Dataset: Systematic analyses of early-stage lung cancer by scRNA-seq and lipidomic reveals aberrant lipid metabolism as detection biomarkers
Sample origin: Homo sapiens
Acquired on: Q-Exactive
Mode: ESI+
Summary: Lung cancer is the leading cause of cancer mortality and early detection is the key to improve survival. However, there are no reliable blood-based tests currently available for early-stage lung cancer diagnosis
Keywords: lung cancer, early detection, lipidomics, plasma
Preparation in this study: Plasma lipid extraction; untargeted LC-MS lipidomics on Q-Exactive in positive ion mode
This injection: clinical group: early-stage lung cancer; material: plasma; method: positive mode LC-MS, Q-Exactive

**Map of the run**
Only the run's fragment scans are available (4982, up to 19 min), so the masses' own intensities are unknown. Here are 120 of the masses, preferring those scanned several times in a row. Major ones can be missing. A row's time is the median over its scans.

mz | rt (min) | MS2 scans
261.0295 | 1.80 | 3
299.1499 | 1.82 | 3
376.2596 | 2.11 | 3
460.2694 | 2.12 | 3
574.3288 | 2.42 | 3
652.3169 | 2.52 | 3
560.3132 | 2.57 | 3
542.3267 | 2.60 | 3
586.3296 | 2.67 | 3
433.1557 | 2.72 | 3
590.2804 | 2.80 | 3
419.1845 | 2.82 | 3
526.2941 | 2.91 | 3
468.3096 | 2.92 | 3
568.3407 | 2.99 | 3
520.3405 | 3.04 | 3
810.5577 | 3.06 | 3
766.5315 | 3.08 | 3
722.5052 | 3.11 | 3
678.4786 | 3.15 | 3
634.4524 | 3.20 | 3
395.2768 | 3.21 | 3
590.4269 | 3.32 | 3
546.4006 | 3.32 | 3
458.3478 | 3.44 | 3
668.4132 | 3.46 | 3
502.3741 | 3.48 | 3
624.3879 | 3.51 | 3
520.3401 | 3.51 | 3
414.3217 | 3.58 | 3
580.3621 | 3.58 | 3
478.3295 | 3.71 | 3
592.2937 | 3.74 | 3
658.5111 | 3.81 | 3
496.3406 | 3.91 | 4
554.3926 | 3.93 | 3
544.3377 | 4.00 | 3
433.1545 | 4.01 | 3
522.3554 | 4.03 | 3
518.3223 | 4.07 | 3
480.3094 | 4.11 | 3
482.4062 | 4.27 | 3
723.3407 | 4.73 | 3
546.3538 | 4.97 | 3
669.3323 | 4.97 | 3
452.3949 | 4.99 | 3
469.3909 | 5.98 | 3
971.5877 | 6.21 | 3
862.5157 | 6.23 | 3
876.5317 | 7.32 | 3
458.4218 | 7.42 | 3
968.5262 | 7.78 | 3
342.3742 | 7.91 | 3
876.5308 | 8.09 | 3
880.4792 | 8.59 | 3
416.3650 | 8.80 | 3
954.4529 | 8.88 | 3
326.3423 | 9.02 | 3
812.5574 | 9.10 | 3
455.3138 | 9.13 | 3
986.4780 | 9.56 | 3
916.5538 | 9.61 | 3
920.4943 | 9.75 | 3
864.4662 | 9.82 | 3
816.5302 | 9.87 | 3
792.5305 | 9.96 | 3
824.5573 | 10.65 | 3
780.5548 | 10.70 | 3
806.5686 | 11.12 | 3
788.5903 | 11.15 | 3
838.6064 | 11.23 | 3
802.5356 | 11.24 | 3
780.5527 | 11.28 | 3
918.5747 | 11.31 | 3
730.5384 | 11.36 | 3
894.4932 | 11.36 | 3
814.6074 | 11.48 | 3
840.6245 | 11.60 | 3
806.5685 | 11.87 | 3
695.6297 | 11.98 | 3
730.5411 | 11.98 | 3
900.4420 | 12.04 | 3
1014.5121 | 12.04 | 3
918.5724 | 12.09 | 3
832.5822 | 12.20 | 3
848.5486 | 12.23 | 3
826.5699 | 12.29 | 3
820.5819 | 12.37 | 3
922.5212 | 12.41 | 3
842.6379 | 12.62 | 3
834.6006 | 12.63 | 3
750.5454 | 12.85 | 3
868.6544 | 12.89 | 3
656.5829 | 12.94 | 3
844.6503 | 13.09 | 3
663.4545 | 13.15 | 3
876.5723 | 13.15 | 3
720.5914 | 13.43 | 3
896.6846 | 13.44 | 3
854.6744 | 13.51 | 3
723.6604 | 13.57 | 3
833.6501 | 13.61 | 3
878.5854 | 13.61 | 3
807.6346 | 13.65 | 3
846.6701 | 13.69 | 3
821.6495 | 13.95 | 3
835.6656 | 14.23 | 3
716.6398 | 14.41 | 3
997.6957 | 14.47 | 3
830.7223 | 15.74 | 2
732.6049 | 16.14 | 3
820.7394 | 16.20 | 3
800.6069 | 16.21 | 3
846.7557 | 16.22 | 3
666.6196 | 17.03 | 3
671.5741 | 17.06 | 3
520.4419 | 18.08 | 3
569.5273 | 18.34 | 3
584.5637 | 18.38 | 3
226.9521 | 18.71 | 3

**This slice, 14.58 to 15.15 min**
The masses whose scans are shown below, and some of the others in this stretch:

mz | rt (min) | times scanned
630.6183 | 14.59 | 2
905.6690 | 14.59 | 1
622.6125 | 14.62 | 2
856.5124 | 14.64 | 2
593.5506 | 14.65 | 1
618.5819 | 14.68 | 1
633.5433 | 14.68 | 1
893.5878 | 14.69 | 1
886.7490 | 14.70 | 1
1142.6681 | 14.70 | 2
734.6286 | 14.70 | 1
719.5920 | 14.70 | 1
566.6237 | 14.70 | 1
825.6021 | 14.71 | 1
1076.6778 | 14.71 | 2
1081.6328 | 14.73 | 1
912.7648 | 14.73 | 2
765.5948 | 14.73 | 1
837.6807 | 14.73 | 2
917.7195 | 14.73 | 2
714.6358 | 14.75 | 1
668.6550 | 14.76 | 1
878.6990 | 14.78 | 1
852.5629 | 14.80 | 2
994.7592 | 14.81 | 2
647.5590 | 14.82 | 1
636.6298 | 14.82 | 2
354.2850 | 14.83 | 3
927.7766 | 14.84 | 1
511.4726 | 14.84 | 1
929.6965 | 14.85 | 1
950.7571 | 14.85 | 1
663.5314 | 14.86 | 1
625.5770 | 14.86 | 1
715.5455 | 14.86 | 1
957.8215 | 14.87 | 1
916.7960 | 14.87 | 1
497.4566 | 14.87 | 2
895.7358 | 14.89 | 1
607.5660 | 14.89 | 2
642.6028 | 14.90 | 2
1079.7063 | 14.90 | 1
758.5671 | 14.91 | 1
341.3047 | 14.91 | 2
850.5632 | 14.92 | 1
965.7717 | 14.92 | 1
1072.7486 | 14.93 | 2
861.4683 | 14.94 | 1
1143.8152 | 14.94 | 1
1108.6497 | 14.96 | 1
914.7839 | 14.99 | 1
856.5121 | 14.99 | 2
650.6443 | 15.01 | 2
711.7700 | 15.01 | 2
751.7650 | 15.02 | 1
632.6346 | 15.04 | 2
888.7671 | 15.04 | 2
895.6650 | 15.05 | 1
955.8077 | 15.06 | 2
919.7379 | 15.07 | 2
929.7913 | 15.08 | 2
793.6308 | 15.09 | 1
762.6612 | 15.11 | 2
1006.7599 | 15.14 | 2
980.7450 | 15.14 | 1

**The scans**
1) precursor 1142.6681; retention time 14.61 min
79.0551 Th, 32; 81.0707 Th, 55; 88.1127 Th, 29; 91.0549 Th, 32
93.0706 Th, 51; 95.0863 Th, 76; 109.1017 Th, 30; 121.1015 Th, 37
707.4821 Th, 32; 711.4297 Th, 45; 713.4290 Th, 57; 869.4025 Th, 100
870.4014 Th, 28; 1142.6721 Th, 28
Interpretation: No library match. Formula: undetermined. Low-mass fragments fit 121.1015 C9H13+, 109.1017 C8H13+, 95.0863 C7H11+, 93.0706 C7H9+, 91.0549 C7H7+, 88.1127 C5H14N+, 81.0707 C6H9+, 79.0551 C6H7+.

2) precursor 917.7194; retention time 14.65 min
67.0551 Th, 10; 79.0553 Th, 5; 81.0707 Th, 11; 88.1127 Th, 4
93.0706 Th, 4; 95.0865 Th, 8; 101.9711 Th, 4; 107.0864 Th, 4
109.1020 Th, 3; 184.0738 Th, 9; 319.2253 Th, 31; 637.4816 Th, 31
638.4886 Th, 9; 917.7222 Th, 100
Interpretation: Best ion formula, uncertain: C57H98NaO7+.
Assigned peaks:
67.0551 C5H7+
79.0553 C6H7+
81.0707 C6H9+
93.0706 C7H9+
95.0865 C7H11+
107.0864 C8H11+
109.1020 C8H13+
319.2253 C18H32NaO3+
637.4816 C39H66NaO5+
638.4886 C39H67NaO5+•
917.7222 C57H98NaO7+ (precursor)

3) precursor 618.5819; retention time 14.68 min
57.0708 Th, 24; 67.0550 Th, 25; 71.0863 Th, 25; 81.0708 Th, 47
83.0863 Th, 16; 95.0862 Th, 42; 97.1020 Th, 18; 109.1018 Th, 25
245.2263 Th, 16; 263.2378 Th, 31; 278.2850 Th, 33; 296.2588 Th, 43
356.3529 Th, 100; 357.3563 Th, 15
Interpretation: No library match. Tentative formulas, best first: C40H76NO3+ 0.81. Under C40H76NO3+: assigned product ions: 356.3529 C22H46NO2+, 296.2588 C18H34NO2+, 278.2850 C19H36N+, 263.2378 C18H31O+, 245.2263 C18H29+, 109.1018 C8H13+, 97.1020 C7H13+, 95.0862 C7H11+, 83.0863 C6H11+, 81.0708 C6H9+, 71.0863 C5H11+, 67.0550 C5H7+, 57.0708 C4H9+.

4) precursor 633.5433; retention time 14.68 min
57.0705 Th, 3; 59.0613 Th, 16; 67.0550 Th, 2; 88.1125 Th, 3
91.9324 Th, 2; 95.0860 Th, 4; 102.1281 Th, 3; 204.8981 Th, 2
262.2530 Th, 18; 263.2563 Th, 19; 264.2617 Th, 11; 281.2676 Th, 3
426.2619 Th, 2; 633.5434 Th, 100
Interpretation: The ion is C38H74NaO5+. Another ion of the same compound would help confirm this.

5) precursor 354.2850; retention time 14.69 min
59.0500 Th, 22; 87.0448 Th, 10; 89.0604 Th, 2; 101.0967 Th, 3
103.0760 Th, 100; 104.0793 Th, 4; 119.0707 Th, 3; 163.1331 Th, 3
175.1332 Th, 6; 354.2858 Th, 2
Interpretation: C17H40NO6+; most likely C17H36O6 as [M+NH4]+. No structure assigned. (p = 0.95).
Ranked candidates for C17H36O6 [M+NH4]+:
CCCCOCCOCCOCOCCOCCOCCCC (42%)
none of these (58%)
Assigned peaks:
59.0500 C3H7O+
87.0448 C4H7O2+
103.0760 C5H11O2+
175.1332 C9H19O3+
354.2858 C17H40NO6+ (precursor)

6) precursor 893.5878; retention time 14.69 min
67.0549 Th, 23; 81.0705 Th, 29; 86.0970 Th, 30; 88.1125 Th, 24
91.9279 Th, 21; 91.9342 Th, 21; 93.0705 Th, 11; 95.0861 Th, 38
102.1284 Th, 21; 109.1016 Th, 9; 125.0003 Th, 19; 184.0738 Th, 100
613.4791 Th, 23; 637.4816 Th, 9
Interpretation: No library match. Formula: undetermined. Low-mass fragments fit 109.1016 C8H13+, 102.1284 C6H16N+, 95.0861 C7H11+, 93.0705 C7H9+, 88.1125 C5H14N+, 86.0970 C5H12N+, 81.0705 C6H9+, 67.0549 C5H7+.

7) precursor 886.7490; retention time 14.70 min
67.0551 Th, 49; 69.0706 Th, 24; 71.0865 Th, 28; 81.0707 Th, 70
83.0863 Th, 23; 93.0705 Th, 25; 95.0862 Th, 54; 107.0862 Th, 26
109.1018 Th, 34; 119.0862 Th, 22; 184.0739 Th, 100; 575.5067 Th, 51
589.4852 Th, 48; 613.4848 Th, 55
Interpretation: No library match. Formula: undetermined. Low-mass fragments fit 119.0862 C9H11+, 109.1018 C8H13+, 107.0862 C8H11+, 95.0862 C7H11+, 93.0705 C7H9+, 83.0863 C6H11+, 81.0707 C6H9+, 71.0865 C5H11+, 69.0706 C5H9+, 67.0551 C5H7+.

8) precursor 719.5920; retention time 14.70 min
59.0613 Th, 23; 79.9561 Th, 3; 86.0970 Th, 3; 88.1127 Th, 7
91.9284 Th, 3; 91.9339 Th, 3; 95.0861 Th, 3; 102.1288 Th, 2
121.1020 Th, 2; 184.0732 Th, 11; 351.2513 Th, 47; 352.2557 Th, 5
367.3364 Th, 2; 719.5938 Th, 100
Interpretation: C46H80NaO4+; most likely C46H80O4 as [M+Na]+. No structure assigned. A better scan would help confirm this. (p = 0.77).
Assigned peaks:
95.0861 C7H11+
351.2513 C19H36NaO4+
719.5938 C46H80NaO4+ (precursor)

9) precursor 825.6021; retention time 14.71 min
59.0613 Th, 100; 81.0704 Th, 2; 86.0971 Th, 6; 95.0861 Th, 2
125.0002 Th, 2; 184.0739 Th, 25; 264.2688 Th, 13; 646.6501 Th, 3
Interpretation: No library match. Formula: undetermined. Low-mass fragments fit 86.0971 C5H12N+, 59.0613 C2H7N2+.

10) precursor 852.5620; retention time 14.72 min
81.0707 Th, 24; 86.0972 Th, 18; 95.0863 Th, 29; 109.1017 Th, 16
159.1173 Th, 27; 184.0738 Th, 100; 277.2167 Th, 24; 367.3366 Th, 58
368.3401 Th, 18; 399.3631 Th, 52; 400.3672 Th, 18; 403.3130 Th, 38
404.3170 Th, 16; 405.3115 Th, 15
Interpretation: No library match. Formula: undetermined. Low-mass fragments fit 159.1173 C12H15+, 109.1017 C8H13+, 95.0863 C7H11+, 86.0972 C5H12N+, 81.0707 C6H9+.

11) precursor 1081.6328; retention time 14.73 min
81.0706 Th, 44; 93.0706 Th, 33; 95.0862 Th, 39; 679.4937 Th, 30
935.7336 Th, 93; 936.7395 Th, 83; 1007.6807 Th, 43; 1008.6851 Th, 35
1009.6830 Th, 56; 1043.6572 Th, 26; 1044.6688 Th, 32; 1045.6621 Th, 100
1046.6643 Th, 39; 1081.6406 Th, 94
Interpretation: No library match. Formula: undetermined. Mass differences fit HCl to 1045.6621. Low-mass fragments fit 95.0862 C7H11+, 93.0706 C7H9+, 81.0706 C6H9+.

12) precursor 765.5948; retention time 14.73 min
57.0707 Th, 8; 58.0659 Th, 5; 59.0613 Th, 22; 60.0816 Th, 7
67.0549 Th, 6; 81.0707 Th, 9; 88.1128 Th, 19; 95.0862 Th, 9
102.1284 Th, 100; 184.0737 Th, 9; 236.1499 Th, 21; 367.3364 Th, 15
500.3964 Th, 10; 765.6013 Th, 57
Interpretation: Best ion formula, uncertain: C47H82NaO6+. A better scan would help confirm this. Much of the strong signal is not assigned to this ion.

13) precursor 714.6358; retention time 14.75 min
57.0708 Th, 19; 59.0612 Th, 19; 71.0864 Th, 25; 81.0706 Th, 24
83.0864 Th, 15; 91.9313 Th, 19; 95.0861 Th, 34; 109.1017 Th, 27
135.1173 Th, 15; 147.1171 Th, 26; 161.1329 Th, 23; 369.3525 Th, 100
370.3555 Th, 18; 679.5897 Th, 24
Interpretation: Comes out with scan 8, and together they fit one molecule, C46H80O4, as [M+Na]+ there and [M+NH4]+ here. The ion is then C46H84NO4+.
Assigned peaks:
57.0708 C4H9+
71.0864 C5H11+
81.0706 C6H9+
83.0864 C6H11+
95.0861 C7H11+
109.1017 C8H13+
135.1173 C10H15+
147.1171 C11H15+
161.1329 C12H17+
369.3525 C27H45+

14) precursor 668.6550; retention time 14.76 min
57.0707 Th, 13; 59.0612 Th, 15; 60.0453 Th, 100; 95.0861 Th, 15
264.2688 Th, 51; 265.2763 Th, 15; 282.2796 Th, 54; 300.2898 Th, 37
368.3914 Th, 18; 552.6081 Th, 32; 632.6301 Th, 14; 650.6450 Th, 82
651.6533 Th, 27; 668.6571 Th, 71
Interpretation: Likely the lipid Cer 42:0;O3 (C42H85NO4, [M+H]+). (p = 0.71).
Assigned peaks:
57.0707 C4H9+
60.0453 C2H6NO+
95.0861 C7H11+
264.2688 C18H34N+
282.2796 C18H36NO+
300.2898 C18H38NO2+
368.3914 C24H50NO+
552.6081 C37H78NO+
650.6450 C42H84NO3+ (loss of H2O)
668.6571 C42H86NO4+ (precursor)

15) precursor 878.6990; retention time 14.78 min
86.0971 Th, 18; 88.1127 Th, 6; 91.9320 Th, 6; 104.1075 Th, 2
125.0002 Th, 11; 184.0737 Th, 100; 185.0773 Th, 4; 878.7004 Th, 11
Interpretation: ether phosphatidylcholine; PC O-44:5; C52H96NO7P; [M+H]+. Sum composition; the individual chains are not resolved.
Assigned peaks:
86.0971 C5H12N+
88.1127 C5H14N+
125.0002 C2H6O4P+
184.0737 C5H15NO4P+
878.7004 C52H97NO7P+ (precursor)

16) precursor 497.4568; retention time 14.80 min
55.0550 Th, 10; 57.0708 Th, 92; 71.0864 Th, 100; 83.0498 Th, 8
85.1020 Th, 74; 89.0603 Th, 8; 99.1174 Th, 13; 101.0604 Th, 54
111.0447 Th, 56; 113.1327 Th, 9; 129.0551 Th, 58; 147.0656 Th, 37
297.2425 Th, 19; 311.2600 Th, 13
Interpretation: The ion is C31H61O4+. (p = 0.98). Class: Fatty Acyls.
Assigned peaks:
55.0550 C4H7+
57.0708 C4H9+
71.0864 C5H11+
83.0498 C5H7O+
85.1020 C6H13+
99.1174 C7H15+
101.0604 C5H9O2+
111.0447 C6H7O2+
113.1327 C8H17+
129.0551 C6H9O3+
147.0656 C6H11O4+
297.2425 C18H33O3+
311.2600 C19H35O3+

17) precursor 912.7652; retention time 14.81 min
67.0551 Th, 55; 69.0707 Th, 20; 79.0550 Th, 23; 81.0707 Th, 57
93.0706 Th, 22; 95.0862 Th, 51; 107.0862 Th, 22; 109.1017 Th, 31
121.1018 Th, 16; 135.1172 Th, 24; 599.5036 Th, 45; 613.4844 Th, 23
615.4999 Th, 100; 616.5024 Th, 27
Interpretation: Best ion formula, uncertain: C57H102NO7+.
Assigned peaks:
67.0551 C5H7+
69.0707 C5H9+
79.0550 C6H7+
81.0707 C6H9+
93.0706 C7H9+
95.0862 C7H11+
107.0862 C8H11+
109.1017 C8H13+
121.1018 C9H13+
135.1172 C10H15+
599.5036 C39H67O4+
613.4844 C39H65O5+
615.4999 C39H67O5+

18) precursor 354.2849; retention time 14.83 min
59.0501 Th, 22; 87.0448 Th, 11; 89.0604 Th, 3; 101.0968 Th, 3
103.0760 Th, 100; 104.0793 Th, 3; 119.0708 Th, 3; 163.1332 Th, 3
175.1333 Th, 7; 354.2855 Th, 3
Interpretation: C17H40NO6+; most likely C17H36O6 as [M+NH4]+. No structure assigned. (p = 0.95).
Ranked candidates for C17H36O6 [M+NH4]+:
CCCCOCCOCCOCOCCOCCOCCCC (42%)
none of these (58%)
Assigned peaks:
59.0501 C3H7O+
87.0448 C4H7O2+
103.0760 C5H11O2+
175.1333 C9H19O3+
354.2855 C17H40NO6+ (precursor)

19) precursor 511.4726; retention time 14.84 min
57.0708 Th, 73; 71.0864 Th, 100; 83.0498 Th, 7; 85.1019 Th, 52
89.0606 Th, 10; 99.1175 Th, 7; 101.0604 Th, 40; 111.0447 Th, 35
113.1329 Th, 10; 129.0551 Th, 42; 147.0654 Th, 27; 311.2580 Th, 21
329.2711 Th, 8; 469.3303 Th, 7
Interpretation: The ion is C32H63O4+. (p = 0.99).
Assigned peaks:
57.0708 C4H9+
71.0864 C5H11+
83.0498 C5H7O+
85.1019 C6H13+
99.1175 C7H15+
101.0604 C5H9O2+
111.0447 C6H7O2+
113.1329 C8H17+
129.0551 C6H9O3+
147.0654 C6H11O4+
311.2580 C19H35O3+
329.2711 C19H37O4+

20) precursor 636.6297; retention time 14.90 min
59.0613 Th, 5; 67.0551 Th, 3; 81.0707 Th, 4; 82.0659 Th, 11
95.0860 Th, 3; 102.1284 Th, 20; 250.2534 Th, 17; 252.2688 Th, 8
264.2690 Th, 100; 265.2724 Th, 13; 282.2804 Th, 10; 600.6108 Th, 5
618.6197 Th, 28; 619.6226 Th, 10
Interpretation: Cer 18:1;O2/23:0, C41H81NO3, [M+H]+; ceramide by its class-specific fragments.
Assigned peaks:
82.0659 C5H8N+
102.1284 C6H16N+
250.2534 C17H32N+
252.2688 C17H34N+
264.2690 C18H34N+
282.2804 C18H36NO+
600.6108 C41H78NO+ (loss of 2 H2O)
618.6197 C41H80NO2+ (loss of H2O)

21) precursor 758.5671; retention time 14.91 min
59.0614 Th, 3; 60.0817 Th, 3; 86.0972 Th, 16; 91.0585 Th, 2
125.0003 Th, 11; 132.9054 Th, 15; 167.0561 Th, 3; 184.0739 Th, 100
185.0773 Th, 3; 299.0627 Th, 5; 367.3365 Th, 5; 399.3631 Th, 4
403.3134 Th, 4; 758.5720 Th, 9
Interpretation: Fragments are those of a phosphatidylcholine. Mass fits PC 34:2, C42H80NO8P, as [M+H]+.
Assigned peaks:
86.0972 C5H12N+
125.0003 C2H6O4P+
184.0739 C5H15NO4P+
367.3365 C27H43+
399.3631 C28H47O+
758.5720 C42H81NO8P+ (precursor)

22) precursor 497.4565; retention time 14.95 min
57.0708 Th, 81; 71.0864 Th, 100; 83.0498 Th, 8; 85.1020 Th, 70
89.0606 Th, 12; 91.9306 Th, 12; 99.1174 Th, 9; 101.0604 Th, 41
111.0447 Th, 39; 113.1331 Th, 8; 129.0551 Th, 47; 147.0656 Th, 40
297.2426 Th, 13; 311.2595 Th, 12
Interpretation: The ion is C31H61O4+. (p = 0.98).
Assigned peaks:
57.0708 C4H9+
71.0864 C5H11+
83.0498 C5H7O+
85.1020 C6H13+
99.1174 C7H15+
101.0604 C5H9O2+
111.0447 C6H7O2+
113.1331 C8H17+
129.0551 C6H9O3+
147.0656 C6H11O4+
297.2426 C18H33O3+
311.2595 C19H35O3+

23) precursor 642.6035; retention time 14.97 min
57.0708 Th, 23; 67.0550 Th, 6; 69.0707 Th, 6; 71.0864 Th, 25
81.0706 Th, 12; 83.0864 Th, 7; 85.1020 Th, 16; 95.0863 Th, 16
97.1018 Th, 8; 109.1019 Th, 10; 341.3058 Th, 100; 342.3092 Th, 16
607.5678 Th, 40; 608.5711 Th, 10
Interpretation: Lipid: DG 18:0_18:0 (C39H76O5, [M+NH4]+).
Assigned peaks:
57.0708 C4H9+
67.0550 C5H7+
69.0707 C5H9+
71.0864 C5H11+
81.0706 C6H9+
83.0864 C6H11+
85.1020 C6H13+
95.0863 C7H11+
97.1018 C7H13+
109.1019 C8H13+
341.3058 C21H41O3+
607.5678 C39H75O4+ (loss of H2O + NH3)

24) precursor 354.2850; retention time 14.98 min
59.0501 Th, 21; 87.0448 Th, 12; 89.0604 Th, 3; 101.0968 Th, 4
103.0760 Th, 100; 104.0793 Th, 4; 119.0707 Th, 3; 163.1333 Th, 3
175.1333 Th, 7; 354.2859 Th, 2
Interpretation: C17H40NO6+; most likely C17H36O6 as [M+NH4]+. No structure assigned. (p = 0.95).
Ranked candidates for C17H36O6 [M+NH4]+:
CCCCOCCOCCOCOCCOCCOCCCC (42%)
none of these (58%)
Assigned peaks:
59.0501 C3H7O+
87.0448 C4H7O2+
103.0760 C5H11O2+
175.1333 C9H19O3+
354.2859 C17H40NO6+ (precursor)

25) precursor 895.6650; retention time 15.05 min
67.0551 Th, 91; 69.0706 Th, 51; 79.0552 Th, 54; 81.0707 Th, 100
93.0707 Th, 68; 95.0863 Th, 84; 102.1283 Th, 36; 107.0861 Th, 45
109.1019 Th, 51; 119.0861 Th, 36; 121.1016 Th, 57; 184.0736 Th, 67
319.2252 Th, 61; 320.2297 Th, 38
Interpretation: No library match. Formula: undetermined. Low-mass fragments fit 121.1016 C9H13+, 119.0861 C9H11+, 109.1019 C8H13+, 107.0861 C8H11+, 102.1283 C6H16N+, 95.0863 C7H11+, 93.0707 C7H9+, 81.0707 C6H9+, 79.0552 C6H7+, 69.0706 C5H9+, 67.0551 C5H7+.

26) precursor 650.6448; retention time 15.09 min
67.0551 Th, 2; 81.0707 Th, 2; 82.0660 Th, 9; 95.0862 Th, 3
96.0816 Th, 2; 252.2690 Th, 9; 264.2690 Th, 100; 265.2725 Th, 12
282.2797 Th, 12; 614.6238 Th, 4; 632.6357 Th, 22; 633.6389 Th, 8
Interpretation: Lipid: Cer 18:1;O2/24:0 (C42H83NO3, [M+H]+).
Assigned peaks:
82.0660 C5H8N+
252.2690 C17H34N+
264.2690 C18H34N+
282.2797 C18H36NO+
632.6357 C42H82NO2+ (loss of H2O)

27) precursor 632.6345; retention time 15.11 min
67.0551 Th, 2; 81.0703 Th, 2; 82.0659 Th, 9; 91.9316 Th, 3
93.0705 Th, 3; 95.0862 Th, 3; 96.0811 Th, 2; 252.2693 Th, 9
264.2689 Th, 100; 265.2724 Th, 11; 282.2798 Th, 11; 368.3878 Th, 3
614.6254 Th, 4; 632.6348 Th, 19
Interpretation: Comes out with scan 26, and the two masses fit one molecule, C42H83NO3, as [M+H]+ there and [M+H-H2O]+ here. So this ion is probably C42H82NO2+.
Assigned peaks:
82.0659 C5H8N+
252.2693 C17H34N+
264.2689 C18H34N+
282.2798 C18H36NO+
614.6254 C42H80NO+ (loss of H2O)
632.6348 C42H82NO2+ (precursor)

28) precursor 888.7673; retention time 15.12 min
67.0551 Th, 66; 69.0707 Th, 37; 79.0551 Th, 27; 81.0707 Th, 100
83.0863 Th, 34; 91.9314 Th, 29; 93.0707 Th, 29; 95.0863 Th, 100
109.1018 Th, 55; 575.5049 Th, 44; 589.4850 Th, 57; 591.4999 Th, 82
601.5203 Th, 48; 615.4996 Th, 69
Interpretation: The ion is C55H102NO7+. (p = 0.92).
Assigned peaks:
67.0551 C5H7+
69.0707 C5H9+
79.0551 C6H7+
81.0707 C6H9+
83.0863 C6H11+
93.0707 C7H9+
95.0863 C7H11+
109.1018 C8H13+
575.5049 C37H67O4+
589.4850 C37H65O5+
591.4999 C37H67O5+
601.5203 C39H69O4+
615.4996 C39H67O5+

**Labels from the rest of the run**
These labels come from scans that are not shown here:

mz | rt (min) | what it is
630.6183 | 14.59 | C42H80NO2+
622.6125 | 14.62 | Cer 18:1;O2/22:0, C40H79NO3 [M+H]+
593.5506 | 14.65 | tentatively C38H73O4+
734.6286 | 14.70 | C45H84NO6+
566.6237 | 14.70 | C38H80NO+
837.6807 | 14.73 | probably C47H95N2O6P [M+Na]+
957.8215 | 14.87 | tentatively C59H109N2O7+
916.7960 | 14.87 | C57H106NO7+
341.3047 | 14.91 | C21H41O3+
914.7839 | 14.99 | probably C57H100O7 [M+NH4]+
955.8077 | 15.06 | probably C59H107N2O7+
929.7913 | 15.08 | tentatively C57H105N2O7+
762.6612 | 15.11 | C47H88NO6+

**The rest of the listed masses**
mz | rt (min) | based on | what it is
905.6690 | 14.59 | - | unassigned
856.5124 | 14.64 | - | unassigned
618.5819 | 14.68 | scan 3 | unassigned
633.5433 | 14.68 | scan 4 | probably C38H74NaO5+
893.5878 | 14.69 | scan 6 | unassigned
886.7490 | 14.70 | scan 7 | unassigned
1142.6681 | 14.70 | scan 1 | unassigned
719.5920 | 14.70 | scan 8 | probably C46H80O4 [M+Na]+
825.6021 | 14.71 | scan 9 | unassigned
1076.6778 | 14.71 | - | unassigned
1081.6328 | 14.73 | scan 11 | unassigned
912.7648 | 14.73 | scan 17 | tentatively C57H102NO7+
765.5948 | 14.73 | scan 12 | tentatively C47H82NaO6+ (the spectrum may be mixed)
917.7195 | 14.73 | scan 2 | tentatively C57H98NaO7+
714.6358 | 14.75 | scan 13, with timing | probably [M+NH4]+ of the molecule that gives 719.5920 (C46H80O4)
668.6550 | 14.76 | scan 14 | likely Cer 42:0;O3, C42H85NO4 [M+H]+
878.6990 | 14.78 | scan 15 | PC O-44:5, C52H96NO7P [M+H]+
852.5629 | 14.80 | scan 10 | unassigned
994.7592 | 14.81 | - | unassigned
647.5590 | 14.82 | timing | probably [M+Na]+ of the molecule that gives 642.6028 (DG 18:0_18:0)
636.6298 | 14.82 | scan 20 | Cer 18:1;O2/23:0, C41H81NO3 [M+H]+
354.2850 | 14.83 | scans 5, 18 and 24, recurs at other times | probably C17H36O6 [M+NH4]+ (perhaps background, or a peak's tail)
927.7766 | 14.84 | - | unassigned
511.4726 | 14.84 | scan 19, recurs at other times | C32H63O4+ (perhaps background, or a peak's tail)
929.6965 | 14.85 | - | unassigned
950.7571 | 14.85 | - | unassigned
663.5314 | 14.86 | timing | probably [M+K]+ of the molecule that gives 642.6028 (DG 18:0_18:0)
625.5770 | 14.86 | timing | probably [M+H]+ of the molecule that gives 642.6028 (DG 18:0_18:0)
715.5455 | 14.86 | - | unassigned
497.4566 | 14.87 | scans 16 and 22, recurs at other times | C31H61O4+ (perhaps background, or a peak's tail)
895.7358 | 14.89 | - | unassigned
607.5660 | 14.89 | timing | probably [M+H-H2O]+ of the molecule that gives 642.6028 (DG 18:0_18:0)
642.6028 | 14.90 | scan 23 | DG 18:0_18:0, C39H76O5 [M+NH4]+
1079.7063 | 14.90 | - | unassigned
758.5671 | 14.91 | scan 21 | PC 34:2, C42H80NO8P [M+H]+
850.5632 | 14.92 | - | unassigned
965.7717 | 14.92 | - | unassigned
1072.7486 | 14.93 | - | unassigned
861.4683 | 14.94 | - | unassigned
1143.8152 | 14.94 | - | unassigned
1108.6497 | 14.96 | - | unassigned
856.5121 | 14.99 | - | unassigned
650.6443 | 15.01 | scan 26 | Cer 18:1;O2/24:0, C42H83NO3 [M+H]+
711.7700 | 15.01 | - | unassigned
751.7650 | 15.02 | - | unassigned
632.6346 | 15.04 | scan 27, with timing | probably [M+H-H2O]+ of the molecule that gives 650.6443 (Cer 18:1;O2/24:0)
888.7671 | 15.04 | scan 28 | C55H102NO7+
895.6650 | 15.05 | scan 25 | unassigned
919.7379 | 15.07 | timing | probably [M+Na]+ of the molecule that gives 914.7839 (C57H100O7)
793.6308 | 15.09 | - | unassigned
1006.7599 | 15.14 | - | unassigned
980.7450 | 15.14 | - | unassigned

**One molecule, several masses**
- At 14.70 min, 2 masses probably come from one molecule, C46H80O4: 719.5920 [M+Na]+ and 714.6358 [M+NH4]+.
- At 14.90 min, 5 masses probably come from one molecule, DG 18:0_18:0 (C39H76O5): 642.6028 [M+NH4]+, 625.5770 [M+H]+, 647.5590 [M+Na]+, 663.5314 [M+K]+ and 607.5660 [M+H-H2O]+.
- At 14.99 min, 2 masses probably come from one molecule, C57H100O7: 914.7839 [M+NH4]+ and 919.7379 [M+Na]+.
- At 15.01 min, 2 masses probably come from one molecule, Cer 18:1;O2/24:0 (C42H83NO3): 650.6443 [M+H]+ and 632.6346 [M+H-H2O]+.